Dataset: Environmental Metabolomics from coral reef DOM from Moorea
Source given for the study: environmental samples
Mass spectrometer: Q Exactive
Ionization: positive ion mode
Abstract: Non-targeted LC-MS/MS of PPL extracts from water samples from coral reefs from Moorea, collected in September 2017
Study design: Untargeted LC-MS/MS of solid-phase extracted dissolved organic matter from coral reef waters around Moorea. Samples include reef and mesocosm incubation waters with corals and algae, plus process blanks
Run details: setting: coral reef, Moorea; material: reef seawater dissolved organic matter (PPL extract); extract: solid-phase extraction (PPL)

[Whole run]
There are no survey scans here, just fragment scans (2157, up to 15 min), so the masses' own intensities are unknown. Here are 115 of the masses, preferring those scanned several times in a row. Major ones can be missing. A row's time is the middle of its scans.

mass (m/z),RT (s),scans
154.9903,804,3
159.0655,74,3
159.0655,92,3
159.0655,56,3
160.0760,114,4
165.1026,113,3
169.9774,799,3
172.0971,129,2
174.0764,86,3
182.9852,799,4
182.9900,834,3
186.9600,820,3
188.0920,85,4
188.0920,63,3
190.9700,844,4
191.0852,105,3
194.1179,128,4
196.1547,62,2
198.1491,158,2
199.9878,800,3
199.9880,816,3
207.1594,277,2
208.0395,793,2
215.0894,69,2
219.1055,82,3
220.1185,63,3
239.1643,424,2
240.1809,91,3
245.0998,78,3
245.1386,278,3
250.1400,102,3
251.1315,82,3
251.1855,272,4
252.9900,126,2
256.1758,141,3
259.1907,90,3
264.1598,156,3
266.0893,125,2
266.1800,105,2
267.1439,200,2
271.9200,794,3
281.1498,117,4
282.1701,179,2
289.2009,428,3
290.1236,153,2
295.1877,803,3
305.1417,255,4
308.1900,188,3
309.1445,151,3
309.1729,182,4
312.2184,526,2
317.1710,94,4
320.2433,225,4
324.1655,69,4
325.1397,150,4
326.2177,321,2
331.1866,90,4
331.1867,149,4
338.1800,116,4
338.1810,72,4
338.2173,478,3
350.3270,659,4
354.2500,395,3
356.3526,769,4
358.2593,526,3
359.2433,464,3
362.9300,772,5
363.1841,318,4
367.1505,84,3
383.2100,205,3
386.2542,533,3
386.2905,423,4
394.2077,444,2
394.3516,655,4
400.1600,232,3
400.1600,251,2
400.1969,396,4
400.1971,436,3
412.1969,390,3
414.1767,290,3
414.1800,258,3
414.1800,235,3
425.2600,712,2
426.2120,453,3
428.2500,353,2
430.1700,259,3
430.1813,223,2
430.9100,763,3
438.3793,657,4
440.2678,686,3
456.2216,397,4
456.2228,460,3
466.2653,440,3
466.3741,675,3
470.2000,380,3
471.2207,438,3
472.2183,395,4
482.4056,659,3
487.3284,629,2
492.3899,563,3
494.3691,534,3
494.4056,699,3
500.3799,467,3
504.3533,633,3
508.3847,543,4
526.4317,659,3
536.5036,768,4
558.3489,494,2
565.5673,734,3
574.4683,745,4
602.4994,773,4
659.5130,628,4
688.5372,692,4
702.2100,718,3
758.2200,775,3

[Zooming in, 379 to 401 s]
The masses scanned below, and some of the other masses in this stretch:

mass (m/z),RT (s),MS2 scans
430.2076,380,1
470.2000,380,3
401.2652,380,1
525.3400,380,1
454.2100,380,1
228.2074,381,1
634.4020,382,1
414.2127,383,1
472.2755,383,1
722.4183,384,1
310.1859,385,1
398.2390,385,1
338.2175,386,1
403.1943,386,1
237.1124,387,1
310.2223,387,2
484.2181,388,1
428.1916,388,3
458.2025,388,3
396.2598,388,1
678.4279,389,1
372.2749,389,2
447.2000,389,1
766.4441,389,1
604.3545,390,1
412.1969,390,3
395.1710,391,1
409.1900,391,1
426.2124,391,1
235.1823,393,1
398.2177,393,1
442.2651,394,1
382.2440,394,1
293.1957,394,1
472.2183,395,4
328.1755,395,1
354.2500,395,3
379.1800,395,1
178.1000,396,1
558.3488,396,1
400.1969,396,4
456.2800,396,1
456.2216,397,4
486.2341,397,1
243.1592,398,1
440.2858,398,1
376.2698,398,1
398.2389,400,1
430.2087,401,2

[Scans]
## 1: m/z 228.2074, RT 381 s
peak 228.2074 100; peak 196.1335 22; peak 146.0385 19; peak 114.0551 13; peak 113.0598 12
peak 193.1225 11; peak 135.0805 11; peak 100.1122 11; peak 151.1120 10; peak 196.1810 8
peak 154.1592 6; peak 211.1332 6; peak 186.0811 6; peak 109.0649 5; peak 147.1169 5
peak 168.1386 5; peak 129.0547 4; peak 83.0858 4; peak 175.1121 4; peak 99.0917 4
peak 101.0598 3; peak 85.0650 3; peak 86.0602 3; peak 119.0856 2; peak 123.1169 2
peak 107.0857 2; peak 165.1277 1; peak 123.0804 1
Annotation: Tentative composition C12H26N3O+. This scan alone may not settle the call.

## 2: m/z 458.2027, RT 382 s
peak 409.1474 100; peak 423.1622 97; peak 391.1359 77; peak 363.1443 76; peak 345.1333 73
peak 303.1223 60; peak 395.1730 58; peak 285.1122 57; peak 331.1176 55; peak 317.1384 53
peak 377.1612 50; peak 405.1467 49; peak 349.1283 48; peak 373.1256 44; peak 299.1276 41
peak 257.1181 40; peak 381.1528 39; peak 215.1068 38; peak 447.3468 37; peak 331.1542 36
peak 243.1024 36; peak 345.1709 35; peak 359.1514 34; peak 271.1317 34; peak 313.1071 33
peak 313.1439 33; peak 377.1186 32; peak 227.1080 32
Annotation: Ion formula C21H32NO10+; adduct and structure open. This scan alone may not settle the call.

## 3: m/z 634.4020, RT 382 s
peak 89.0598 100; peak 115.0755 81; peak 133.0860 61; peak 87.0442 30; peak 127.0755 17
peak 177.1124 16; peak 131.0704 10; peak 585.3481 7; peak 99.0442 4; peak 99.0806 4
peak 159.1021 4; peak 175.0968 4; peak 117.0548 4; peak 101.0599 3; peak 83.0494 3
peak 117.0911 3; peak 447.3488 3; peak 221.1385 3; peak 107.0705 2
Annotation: C28H60NO14+; most likely C28H56O14 as [M+NH4]+. No structure assigned.
Fragment ions:
  87.0442 C4H7O2+
  89.0598 C4H9O2+
  99.0442 C5H7O2+
  99.0806 C6H11O+
  115.0755 C6H11O2+
  127.0755 C7H11O2+
  131.0704 C6H11O3+
  133.0860 C6H13O3+
  177.1124 C8H17O4+
  585.3481 C27H53O13+
Candidates for C28H56O14 [M+NH4]+, with the chance of each:
  C=COCCOCCOCCOCCOCCOCCOCCOCCOCCOCCOCCOCCOCCO (in silico) (0.09)
  OCCOCCOCCOCCOCCOCCOCC=CCOCCOCCOCCOCCOCCOCCO (in silico) (0.04)
  CCCC(=O)OCCOCCOCCOCCOCCOCCOCCOCCOCCOCCOCCOCCO (0.04)
  not listed (0.83)

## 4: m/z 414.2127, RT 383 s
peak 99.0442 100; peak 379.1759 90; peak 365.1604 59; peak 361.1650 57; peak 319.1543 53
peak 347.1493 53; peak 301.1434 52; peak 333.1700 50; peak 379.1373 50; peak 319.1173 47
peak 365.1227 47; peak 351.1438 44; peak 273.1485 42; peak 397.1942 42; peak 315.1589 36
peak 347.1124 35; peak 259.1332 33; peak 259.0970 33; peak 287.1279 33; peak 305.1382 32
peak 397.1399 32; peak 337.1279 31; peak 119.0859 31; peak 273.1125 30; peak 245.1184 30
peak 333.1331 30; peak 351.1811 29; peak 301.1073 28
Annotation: C20H32NO8+; most likely C20H28O8 as [M+NH4]+. No structure assigned.
Fragment ions:
  99.0442 C5H7O2+
  119.0859 C9H11+
  273.1485 C17H21O3+
  287.1279 C17H19O4+
  301.1073 C17H17O5+
  301.1434 C18H21O4+
  305.1382 C17H21O5+
  315.1589 C19H23O4+
  319.1173 C17H19O6+
  319.1543 C18H23O5+
  333.1331 C18H21O6+
  333.1700 C19H25O5+
  337.1279 C17H21O7+
  347.1493 C19H23O6+
  351.1438 C18H23O7+
  351.1811 C19H27O6+ (loss of CH5NO2)
  361.1650 C20H25O6+ (loss of 2 H2O + NH3)
  365.1604 C19H25O7+
  379.1759 C20H27O7+ (loss of H2O + NH3)

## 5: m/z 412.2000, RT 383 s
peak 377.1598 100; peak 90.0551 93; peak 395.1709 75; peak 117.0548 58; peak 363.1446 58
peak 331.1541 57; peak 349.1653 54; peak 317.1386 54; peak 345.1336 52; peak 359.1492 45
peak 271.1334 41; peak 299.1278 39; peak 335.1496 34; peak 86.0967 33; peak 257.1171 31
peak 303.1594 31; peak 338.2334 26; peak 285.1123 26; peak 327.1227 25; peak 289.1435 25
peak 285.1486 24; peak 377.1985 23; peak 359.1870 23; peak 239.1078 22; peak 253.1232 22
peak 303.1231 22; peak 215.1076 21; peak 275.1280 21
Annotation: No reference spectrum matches. Formula: undetermined. Low-mass fragments fit 117.0548 C5H9O3+, 90.0551 C3H8NO2+, 86.0967 C5H12N+.

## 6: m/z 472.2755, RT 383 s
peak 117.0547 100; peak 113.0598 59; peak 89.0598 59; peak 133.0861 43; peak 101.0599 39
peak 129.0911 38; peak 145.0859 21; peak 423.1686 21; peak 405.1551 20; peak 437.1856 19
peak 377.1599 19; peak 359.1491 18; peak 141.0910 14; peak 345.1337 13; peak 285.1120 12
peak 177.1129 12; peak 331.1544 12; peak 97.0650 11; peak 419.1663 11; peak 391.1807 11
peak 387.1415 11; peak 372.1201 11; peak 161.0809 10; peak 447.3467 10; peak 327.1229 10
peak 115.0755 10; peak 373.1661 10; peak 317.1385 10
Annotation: C20H42NO11+; most likely C20H38O11 as [M+NH4]+. No structure assigned.
Fragment ions:
  89.0598 C4H9O2+
  97.0650 C6H9O+
  101.0599 C5H9O2+
  113.0598 C6H9O2+
  115.0755 C6H11O2+
  117.0547 C5H9O3+
  129.0911 C7H13O2+
  133.0861 C6H13O3+
  141.0910 C8H13O2+
  145.0859 C7H13O3+
  161.0809 C7H13O4+
  177.1129 C8H17O4+
Candidates for C20H38O11 [M+NH4]+, with the chance of each:
  CCOC(=O)CCOCCOCCOCCOCCOCCOCCOCC(=O)OC (0.08)
  COC(=O)CCOCCOCCOCCOCCOCCOCCOCCC(=O)OC (0.04)
  not listed (0.88)

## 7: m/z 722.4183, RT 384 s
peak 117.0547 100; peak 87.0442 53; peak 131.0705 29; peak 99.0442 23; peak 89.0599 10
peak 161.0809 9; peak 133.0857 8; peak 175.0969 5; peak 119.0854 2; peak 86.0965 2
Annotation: Tentatively COC(=O)CCOCCOCCOCCOCCOCCOCCOCCOCCOCCOCCOCCOCCOCC(=O)OC or a related isomer (C31H60O17, [M+NH4]+). Likely class: Carboxylic acids and derivatives.
Fragment ions:
  87.0442 C4H7O2+
  89.0599 C4H9O2+
  99.0442 C5H7O2+
  117.0547 C5H9O3+
  131.0705 C6H11O3+
  133.0857 C6H13O3+
  161.0809 C7H13O4+
  175.0969 C8H15O4+
Candidates for C31H60O17 [M+NH4]+, with the chance of each:
  COC(=O)CCOCCOCCOCCOCCOCCOCCOCCOCCOCCOCCOCCOCCOCC(=O)OC (0.28)
  COC(=O)CCOCCOCCOCCOCCOCCOCCOCCOCCOCCOCCOCCOCCOCCC(=O)O (0.22)
  not listed (0.50)

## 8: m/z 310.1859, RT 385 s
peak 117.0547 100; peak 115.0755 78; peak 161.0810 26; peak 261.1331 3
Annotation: Tentative composition C13H28NO7+.
Fragment ions:
  115.0755 C6H11O2+ (loss of C7H17NO5)
  117.0547 C5H9O3+ (loss of C8H19NO4)
  161.0810 C7H13O4+ (loss of C6H15NO3)

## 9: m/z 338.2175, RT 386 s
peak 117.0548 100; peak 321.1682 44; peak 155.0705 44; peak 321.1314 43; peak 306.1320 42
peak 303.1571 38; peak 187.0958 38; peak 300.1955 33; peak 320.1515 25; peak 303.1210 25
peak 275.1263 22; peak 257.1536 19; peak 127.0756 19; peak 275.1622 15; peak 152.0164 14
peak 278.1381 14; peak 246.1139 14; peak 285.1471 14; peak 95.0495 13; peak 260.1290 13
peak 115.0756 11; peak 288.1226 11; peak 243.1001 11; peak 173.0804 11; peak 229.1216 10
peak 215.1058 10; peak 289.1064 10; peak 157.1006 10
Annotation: Tentative composition C15H32NO7+. The call may need more than this one scan. Some main peaks are unassigned, so the spectrum may be mixed.

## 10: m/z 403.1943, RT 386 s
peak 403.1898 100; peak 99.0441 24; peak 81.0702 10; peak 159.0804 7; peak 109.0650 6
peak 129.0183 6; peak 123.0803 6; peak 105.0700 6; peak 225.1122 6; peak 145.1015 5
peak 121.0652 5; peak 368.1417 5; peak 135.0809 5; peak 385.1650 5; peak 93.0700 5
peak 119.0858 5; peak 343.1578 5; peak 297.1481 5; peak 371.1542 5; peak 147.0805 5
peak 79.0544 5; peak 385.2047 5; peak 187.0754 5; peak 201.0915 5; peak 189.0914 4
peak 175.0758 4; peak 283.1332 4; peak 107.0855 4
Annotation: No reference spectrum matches. Tentative formulas, best first: C23H31O4S+ 0.77. If C23H31O4S+: assigned product ions: 297.1481 C19H21O3+, 283.1332 C18H19O3+, 225.1122 C12H17O4+, 201.0915 C13H13O2+, 189.0914 C12H13O2+, 187.0754 C12H11O2+, 175.0758 C11H11O2+, 159.0804 C11H11O+, 147.0805 C10H11O+, 145.1015 C11H13+, 135.0809 C9H11O+, 129.0183 C5H5O4+, 123.0803 C8H11O+, 121.0652 C8H9O+, 119.0858 C9H11+, 109.0650 C7H9O+, 107.0855 C8H11+, 105.0700 C8H9+, 99.0441 C5H7O2+, 93.0700 C7H9+, 81.0702 C6H9+, 79.0544 C6H7+.

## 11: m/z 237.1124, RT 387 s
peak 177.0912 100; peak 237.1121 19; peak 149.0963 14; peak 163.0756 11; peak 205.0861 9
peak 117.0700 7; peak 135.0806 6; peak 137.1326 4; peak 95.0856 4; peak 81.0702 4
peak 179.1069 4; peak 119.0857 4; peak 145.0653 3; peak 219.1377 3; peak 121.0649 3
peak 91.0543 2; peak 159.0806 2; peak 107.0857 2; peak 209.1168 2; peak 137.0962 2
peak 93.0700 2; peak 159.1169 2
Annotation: Ion formula C13H17O4+; adduct and structure open.
Fragment ions:
  81.0702 C6H9+ (loss of C7H8O4)
  95.0856 C7H11+ (loss of C6H6O4)
  117.0700 C9H9+ (loss of C4H8O4)
  135.0806 C9H11O+ (loss of C4H6O3)
  137.1326 C10H17+ (loss of C3O4)
  149.0963 C10H13O+ (loss of C3H4O3)
  163.0756 C10H11O2+ (loss of C3H6O2)
  177.0912 C11H13O2+ (loss of C2H4O2)
  205.0861 C12H13O3+ (loss of CH4O)
  237.1121 C13H17O4+ (precursor)

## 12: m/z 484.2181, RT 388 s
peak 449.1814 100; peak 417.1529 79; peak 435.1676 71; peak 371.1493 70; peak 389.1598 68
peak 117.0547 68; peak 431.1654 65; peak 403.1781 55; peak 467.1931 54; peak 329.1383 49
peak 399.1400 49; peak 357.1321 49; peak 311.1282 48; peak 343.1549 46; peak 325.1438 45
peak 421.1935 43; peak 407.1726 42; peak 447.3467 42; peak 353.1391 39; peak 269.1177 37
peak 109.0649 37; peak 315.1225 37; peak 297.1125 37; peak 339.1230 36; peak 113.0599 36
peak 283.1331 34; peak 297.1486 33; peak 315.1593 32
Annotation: Ion formula C23H34NO10+; adduct and structure open.
Fragment ions:
  109.0649 C7H9O+
  113.0599 C6H9O2+
  117.0547 C5H9O3+
  315.1593 C19H23O4+ (loss of C4H11NO6)
  325.1438 C20H21O4+
  339.1230 C20H19O5+
  343.1549 C20H23O5+
  353.1391 C21H21O5+
  371.1493 C21H23O6+
  389.1598 C21H25O7+
  421.1935 C18H31NO10+•
  449.1814 C23H29O9+ (loss of H2O + NH3)
  467.1931 C23H31O10+ (loss of NH3)

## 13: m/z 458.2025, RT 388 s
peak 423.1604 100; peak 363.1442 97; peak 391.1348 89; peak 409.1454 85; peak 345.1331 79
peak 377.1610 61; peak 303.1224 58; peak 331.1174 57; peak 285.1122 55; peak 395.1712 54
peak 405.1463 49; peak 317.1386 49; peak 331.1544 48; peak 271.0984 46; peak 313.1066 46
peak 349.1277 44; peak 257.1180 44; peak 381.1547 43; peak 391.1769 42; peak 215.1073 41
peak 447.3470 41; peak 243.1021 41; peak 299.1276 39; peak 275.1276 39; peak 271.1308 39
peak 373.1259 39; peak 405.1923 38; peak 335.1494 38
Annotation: C21H32NO10+; most likely C21H28O10 as [M+NH4]+. No structure assigned.
Fragment ions:
  215.1073 C14H15O2+
  243.1021 C15H15O3+
  275.1276 C16H19O4+ (loss of C5H13NO6)
  299.1276 C18H19O4+
  313.1066 C18H17O5+
  317.1386 C18H21O5+
  331.1174 C18H19O6+
  331.1544 C19H23O5+
  335.1494 C18H23O6+ (loss of C3H9NO4)
  345.1331 C19H21O6+
  349.1277 C18H21O7+
  363.1442 C19H23O7+
  377.1610 C20H25O7+
  381.1547 C19H25O8+ (loss of C2H7NO2)
  395.1712 C20H27O8+ (loss of CH5NO2)

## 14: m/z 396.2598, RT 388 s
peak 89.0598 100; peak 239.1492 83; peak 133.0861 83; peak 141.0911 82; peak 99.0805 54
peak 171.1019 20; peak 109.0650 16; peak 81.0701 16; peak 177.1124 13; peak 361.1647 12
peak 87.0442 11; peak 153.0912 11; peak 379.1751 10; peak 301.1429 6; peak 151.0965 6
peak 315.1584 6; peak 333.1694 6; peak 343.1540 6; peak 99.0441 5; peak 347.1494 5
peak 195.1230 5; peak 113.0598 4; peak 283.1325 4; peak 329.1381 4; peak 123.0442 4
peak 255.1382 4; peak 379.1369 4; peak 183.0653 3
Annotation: C18H38NO8+; most likely C18H34O8 as [M+NH4]+. No structure assigned.
Fragment ions:
  81.0701 C6H9+
  87.0442 C4H7O2+
  89.0598 C4H9O2+
  99.0441 C5H7O2+
  99.0805 C6H11O+
  109.0650 C7H9O+
  113.0598 C6H9O2+
  133.0861 C6H13O3+
  141.0911 C8H13O2+
  151.0965 C6H15O4+
  153.0912 C9H13O2+
  171.1019 C9H15O3+
  177.1124 C8H17O4+
  195.1230 C8H19O5+
  239.1492 C10H23O6+ (loss of C8H15NO2)

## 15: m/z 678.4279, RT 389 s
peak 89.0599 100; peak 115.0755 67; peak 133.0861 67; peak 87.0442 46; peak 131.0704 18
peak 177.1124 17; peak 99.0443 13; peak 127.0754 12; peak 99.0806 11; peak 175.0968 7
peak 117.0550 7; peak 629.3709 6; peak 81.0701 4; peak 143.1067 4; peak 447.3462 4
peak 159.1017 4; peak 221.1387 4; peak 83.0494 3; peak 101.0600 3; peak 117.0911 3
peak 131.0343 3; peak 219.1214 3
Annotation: C30H64NO15+; most likely C30H60O15 as [M+NH4]+. No structure assigned.
Fragment ions:
  81.0701 C6H9+
  87.0442 C4H7O2+
  89.0599 C4H9O2+
  99.0443 C5H7O2+
  99.0806 C6H11O+
  115.0755 C6H11O2+
  117.0550 C5H9O3+
  127.0754 C7H11O2+
  131.0704 C6H11O3+
  133.0861 C6H13O3+
  143.1067 C8H15O2+
  159.1017 C8H15O3+
  175.0968 C8H15O4+
  177.1124 C8H17O4+

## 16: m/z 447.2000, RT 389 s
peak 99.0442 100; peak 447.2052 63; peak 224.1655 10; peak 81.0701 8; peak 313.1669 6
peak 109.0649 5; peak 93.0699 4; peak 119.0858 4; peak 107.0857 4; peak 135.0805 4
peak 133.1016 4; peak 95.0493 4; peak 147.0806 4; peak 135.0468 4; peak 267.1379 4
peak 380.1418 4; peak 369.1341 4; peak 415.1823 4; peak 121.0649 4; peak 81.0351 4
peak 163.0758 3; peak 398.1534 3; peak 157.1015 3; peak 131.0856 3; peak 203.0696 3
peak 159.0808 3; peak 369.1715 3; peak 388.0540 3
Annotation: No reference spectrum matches. Formula: undetermined. Low-mass fragments fit 99.0442 C5H7O2+, 81.0701 C6H9+.

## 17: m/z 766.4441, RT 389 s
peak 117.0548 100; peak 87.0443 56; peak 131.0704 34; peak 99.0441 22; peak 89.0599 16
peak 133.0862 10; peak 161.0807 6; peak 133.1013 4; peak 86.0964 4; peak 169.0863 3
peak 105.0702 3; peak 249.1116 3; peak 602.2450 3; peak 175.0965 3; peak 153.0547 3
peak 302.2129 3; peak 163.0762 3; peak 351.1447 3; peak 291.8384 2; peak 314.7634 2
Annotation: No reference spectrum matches. Formula: undetermined. Low-mass fragments fit 133.0862 C6H13O3+, 131.0704 C6H11O3+, 117.0548 C5H9O3+, 99.0441 C5H7O2+, 89.0599 C4H9O2+, 87.0443 C4H7O2+.

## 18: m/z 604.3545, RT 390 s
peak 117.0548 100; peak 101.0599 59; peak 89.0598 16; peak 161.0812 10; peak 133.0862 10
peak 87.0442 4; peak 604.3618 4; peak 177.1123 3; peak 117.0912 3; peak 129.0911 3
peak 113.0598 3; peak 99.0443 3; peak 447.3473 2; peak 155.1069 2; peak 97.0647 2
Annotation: C26H54NO14+; most likely C26H50O14 as [M+NH4]+. No structure assigned.
Fragment ions:
  87.0442 C4H7O2+
  89.0598 C4H9O2+
  101.0599 C5H9O2+
  117.0548 C5H9O3+
  133.0862 C6H13O3+
  161.0812 C7H13O4+
  604.3618 C26H54NO14+ (precursor)
Candidates for C26H50O14 [M+NH4]+, with the chance of each:
  COC(=O)CCOCCOCCOCCOCCOCCOCCOCCOCCOCCOCCC(=O)OC (0.12)
  CCOC(=O)CCOCCOCCOCCOCCOCCOCCOCCOCCOCCOCC(=O)OC (0.09)
  COC(=O)COCCOCCOCCOCCOCCOCCOCCOCCOCCOCCOCC1CO1 (in silico) (0.03)
  not listed (0.76)

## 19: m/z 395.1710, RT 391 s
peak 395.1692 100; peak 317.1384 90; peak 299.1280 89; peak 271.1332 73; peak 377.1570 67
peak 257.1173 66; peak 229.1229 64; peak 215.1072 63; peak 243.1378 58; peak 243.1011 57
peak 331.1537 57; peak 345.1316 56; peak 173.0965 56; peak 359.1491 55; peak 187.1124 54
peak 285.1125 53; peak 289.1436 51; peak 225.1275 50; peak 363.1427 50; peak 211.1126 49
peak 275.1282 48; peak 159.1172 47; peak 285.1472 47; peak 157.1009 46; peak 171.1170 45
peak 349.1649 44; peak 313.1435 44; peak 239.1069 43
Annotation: Ion formula C20H27O8+; adduct and structure open.
Fragment ions:
  157.1009 C12H13+
  159.1172 C12H15+
  171.1170 C13H15+
  173.0965 C12H13O+
  187.1124 C13H15O+
  211.1126 C15H15O+ (loss of C5H12O7)
  215.1072 C14H15O2+ (loss of C6H12O6)
  225.1275 C16H17O+ (loss of C4H10O7)
  229.1229 C15H17O2+ (loss of C5H10O6)
  243.1011 C15H15O3+ (loss of C5H12O5)
  243.1378 C16H19O2+ (loss of C4H8O6)
  257.1173 C16H17O3+ (loss of C4H10O5)
  271.1332 C17H19O3+ (loss of C3H8O5)
  275.1282 C16H19O4+ (loss of C4H8O4)
  285.1125 C17H17O4+
  289.1436 C17H21O4+ (loss of C3H6O4)
  299.1280 C18H19O4+
  313.1435 C19H21O4+
  317.1384 C18H21O5+ (loss of C2H6O3)
  331.1537 C19H23O5+ (loss of CH2O2 + H2O)
  349.1649 C19H25O6+ (loss of CH2O2)
  359.1491 C20H23O6+ (loss of 2 H2O)
  395.1692 C20H27O8+ (precursor)

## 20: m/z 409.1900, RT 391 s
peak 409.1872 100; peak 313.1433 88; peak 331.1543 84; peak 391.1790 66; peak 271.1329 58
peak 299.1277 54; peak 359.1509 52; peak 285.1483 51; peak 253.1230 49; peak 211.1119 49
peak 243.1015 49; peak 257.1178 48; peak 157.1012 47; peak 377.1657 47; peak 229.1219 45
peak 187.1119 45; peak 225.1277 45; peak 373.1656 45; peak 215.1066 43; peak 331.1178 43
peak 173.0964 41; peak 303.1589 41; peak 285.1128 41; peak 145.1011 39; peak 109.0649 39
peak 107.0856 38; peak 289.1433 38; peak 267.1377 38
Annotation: Reads as calcium adduct ion (CaC17H36NO5Cl+).

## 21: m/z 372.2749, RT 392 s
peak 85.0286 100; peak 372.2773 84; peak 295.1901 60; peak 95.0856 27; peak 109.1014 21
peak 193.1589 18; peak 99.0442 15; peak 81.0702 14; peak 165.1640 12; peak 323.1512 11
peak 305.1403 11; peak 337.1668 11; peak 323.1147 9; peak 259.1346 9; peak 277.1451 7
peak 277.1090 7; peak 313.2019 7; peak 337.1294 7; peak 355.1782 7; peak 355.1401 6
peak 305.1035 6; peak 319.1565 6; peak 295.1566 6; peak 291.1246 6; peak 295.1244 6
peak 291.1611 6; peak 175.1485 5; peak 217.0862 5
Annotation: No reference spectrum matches. Tentative formulas, best first: C20H38NO5+ 0.61. If C20H38NO5+: fragment formulas: 313.2019 C17H29O5+, 295.1901 C17H27O4+, 193.1589 C13H21O+, 175.1485 C13H19+, 165.1640 C12H21+, 109.1014 C8H13+, 99.0442 C5H7O2+, 95.0856 C7H11+, 85.0286 C4H5O2+, 81.0702 C6H9+.

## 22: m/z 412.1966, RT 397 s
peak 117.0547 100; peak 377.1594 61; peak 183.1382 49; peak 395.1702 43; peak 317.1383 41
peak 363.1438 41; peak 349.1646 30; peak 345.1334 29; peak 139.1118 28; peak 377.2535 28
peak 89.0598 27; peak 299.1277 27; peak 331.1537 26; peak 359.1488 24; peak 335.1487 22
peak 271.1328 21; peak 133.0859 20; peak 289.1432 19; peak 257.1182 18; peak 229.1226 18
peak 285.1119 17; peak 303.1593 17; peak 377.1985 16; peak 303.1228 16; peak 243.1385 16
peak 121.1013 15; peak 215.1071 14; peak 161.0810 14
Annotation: C20H30NO8+; most likely C20H26O8 as [M+NH4]+. No structure assigned.
Fragment ions:
  89.0598 C4H9O2+
  117.0547 C5H9O3+
  121.1013 C9H13+
  133.0859 C6H13O3+
  139.1118 C9H15O+
  161.0810 C7H13O4+
  183.1382 C11H19O2+
  215.1071 C14H15O2+ (loss of C6H15NO6)
  229.1226 C15H17O2+ (loss of C5H13NO6)
  243.1385 C16H19O2+ (loss of C4H11NO6)
  271.1328 C17H19O3+
  285.1119 C17H17O4+
  289.1432 C17H21O4+ (loss of C3H9NO4)
  299.1277 C18H19O4+
  303.1228 C17H19O5+
  303.1593 C18H23O4+ (loss of C2H7NO4)
  317.1383 C18H21O5+
  331.1537 C19H23O5+
  335.1487 C18H23O6+ (loss of C2H7NO2)
  345.1334 C19H21O6+
  349.1646 C19H25O6+ (loss of CH5NO2)
  359.1488 C20H23O6+ (loss of 2 H2O + NH3)
  363.1438 C19H23O7+
  377.1594 C20H25O7+ (loss of H2O + NH3)
  395.1702 C20H27O8+ (loss of NH3)

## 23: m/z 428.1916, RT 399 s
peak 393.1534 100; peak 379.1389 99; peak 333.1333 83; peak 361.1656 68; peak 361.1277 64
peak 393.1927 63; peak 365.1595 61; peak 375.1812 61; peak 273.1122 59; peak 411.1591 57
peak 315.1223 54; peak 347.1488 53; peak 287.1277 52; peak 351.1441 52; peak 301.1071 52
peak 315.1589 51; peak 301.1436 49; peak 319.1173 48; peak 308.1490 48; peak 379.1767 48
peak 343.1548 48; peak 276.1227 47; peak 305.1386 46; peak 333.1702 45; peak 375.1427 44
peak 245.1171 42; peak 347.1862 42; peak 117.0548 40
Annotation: Ion formula C20H30NO9+; adduct and structure open.
Fragment ions:
  117.0548 C5H9O3+
  245.1171 C15H17O3+ (loss of C5H13NO6)
  276.1227 C15H18NO4+ (loss of C5H12O5)
  287.1277 C17H19O4+
  301.1071 C17H17O5+
  301.1436 C18H21O4+
  305.1386 C17H21O5+ (loss of C3H9NO4)
  308.1490 C16H22NO5+ (loss of C4H8O4)
  315.1223 C18H19O5+
  315.1589 C19H23O4+
  319.1173 C17H19O6+
  333.1333 C18H21O6+
  333.1702 C19H25O5+ (loss of CH5NO4)
  347.1488 C19H23O6+
  351.1441 C18H23O7+ (loss of C2H7NO2)
  361.1277 C19H21O7+
  365.1595 C19H25O7+ (loss of CH5NO2)
  379.1389 C19H23O8+
  393.1534 C20H25O8+ (loss of H2O + NH3)

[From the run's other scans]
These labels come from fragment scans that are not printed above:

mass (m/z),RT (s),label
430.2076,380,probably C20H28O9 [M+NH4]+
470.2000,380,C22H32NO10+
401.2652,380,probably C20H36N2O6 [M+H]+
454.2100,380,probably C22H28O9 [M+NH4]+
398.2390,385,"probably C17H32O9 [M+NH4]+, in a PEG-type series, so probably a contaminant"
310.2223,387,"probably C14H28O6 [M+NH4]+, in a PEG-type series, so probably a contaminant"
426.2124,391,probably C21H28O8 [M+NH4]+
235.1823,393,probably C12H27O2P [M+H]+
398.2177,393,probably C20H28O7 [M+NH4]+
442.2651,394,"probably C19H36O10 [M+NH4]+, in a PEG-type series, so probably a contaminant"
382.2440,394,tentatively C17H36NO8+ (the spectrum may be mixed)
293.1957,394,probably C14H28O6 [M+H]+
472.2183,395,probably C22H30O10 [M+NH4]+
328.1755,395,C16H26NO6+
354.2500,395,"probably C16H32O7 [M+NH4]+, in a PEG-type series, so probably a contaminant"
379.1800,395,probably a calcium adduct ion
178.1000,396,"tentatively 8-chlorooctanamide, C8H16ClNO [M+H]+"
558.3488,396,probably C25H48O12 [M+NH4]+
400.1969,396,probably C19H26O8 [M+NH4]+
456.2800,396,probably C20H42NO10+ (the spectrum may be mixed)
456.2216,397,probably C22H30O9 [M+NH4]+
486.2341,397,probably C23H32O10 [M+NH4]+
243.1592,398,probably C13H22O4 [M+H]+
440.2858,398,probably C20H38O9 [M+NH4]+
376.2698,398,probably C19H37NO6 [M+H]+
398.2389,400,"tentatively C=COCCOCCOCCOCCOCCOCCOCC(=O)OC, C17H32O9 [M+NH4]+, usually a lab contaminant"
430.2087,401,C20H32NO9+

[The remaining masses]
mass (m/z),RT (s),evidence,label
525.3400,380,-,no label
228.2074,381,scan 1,tentatively C12H26N3O+
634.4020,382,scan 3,"probably C28H56O14 [M+NH4]+, in a PEG-type series, so probably a contaminant"
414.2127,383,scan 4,probably C20H28O8 [M+NH4]+
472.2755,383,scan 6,probably C20H38O11 [M+NH4]+
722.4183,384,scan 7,"tentatively COC(=O)CCOCCOCCOCCOCCOCCOCCOCCOCCOCCOCCOCCOCCOCC(=O)OC or an isomer, C31H60O17 [M+NH4]+, usually a lab contaminant"
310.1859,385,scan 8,tentatively C13H28NO7+
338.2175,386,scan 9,tentatively C15H32NO7+ (the spectrum may be mixed)
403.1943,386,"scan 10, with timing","probably [M+Na]+ of the molecule that gives 398.2390 (C17H32O9), in a PEG-type series, so probably a contaminant"
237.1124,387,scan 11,C13H17O4+
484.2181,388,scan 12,C23H34NO10+
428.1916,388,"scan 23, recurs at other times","C20H30NO9+ (perhaps background, or a peak's tail)"
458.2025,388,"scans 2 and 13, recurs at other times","probably C21H28O10 [M+NH4]+ (perhaps background, or a peak's tail)"
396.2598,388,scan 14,probably C18H34O8 [M+NH4]+
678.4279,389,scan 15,"probably C30H60O15 [M+NH4]+, in a PEG-type series, so probably a contaminant"
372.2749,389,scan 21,no label
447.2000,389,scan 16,no label
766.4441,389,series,"likely a PEG-type polymer or detergent, in a series with steps of C2H4O"
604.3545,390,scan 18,probably C26H50O14 [M+NH4]+
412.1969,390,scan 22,probably C20H26O8 [M+NH4]+
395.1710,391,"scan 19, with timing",probably [M+H]+ of the molecule that gives 412.1969 (C20H26O8)
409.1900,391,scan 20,probably a calcium adduct ion

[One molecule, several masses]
- At 385 s, 2 masses probably come from one molecule, C17H32O9, in a PEG-type series, so probably a contaminant: 398.2390 [M+NH4]+ and 403.1943 [M+Na]+.
- At 390 s, 2 masses probably come from one molecule, C20H26O8: 412.1969 [M+NH4]+ and 395.1710 [M+H]+.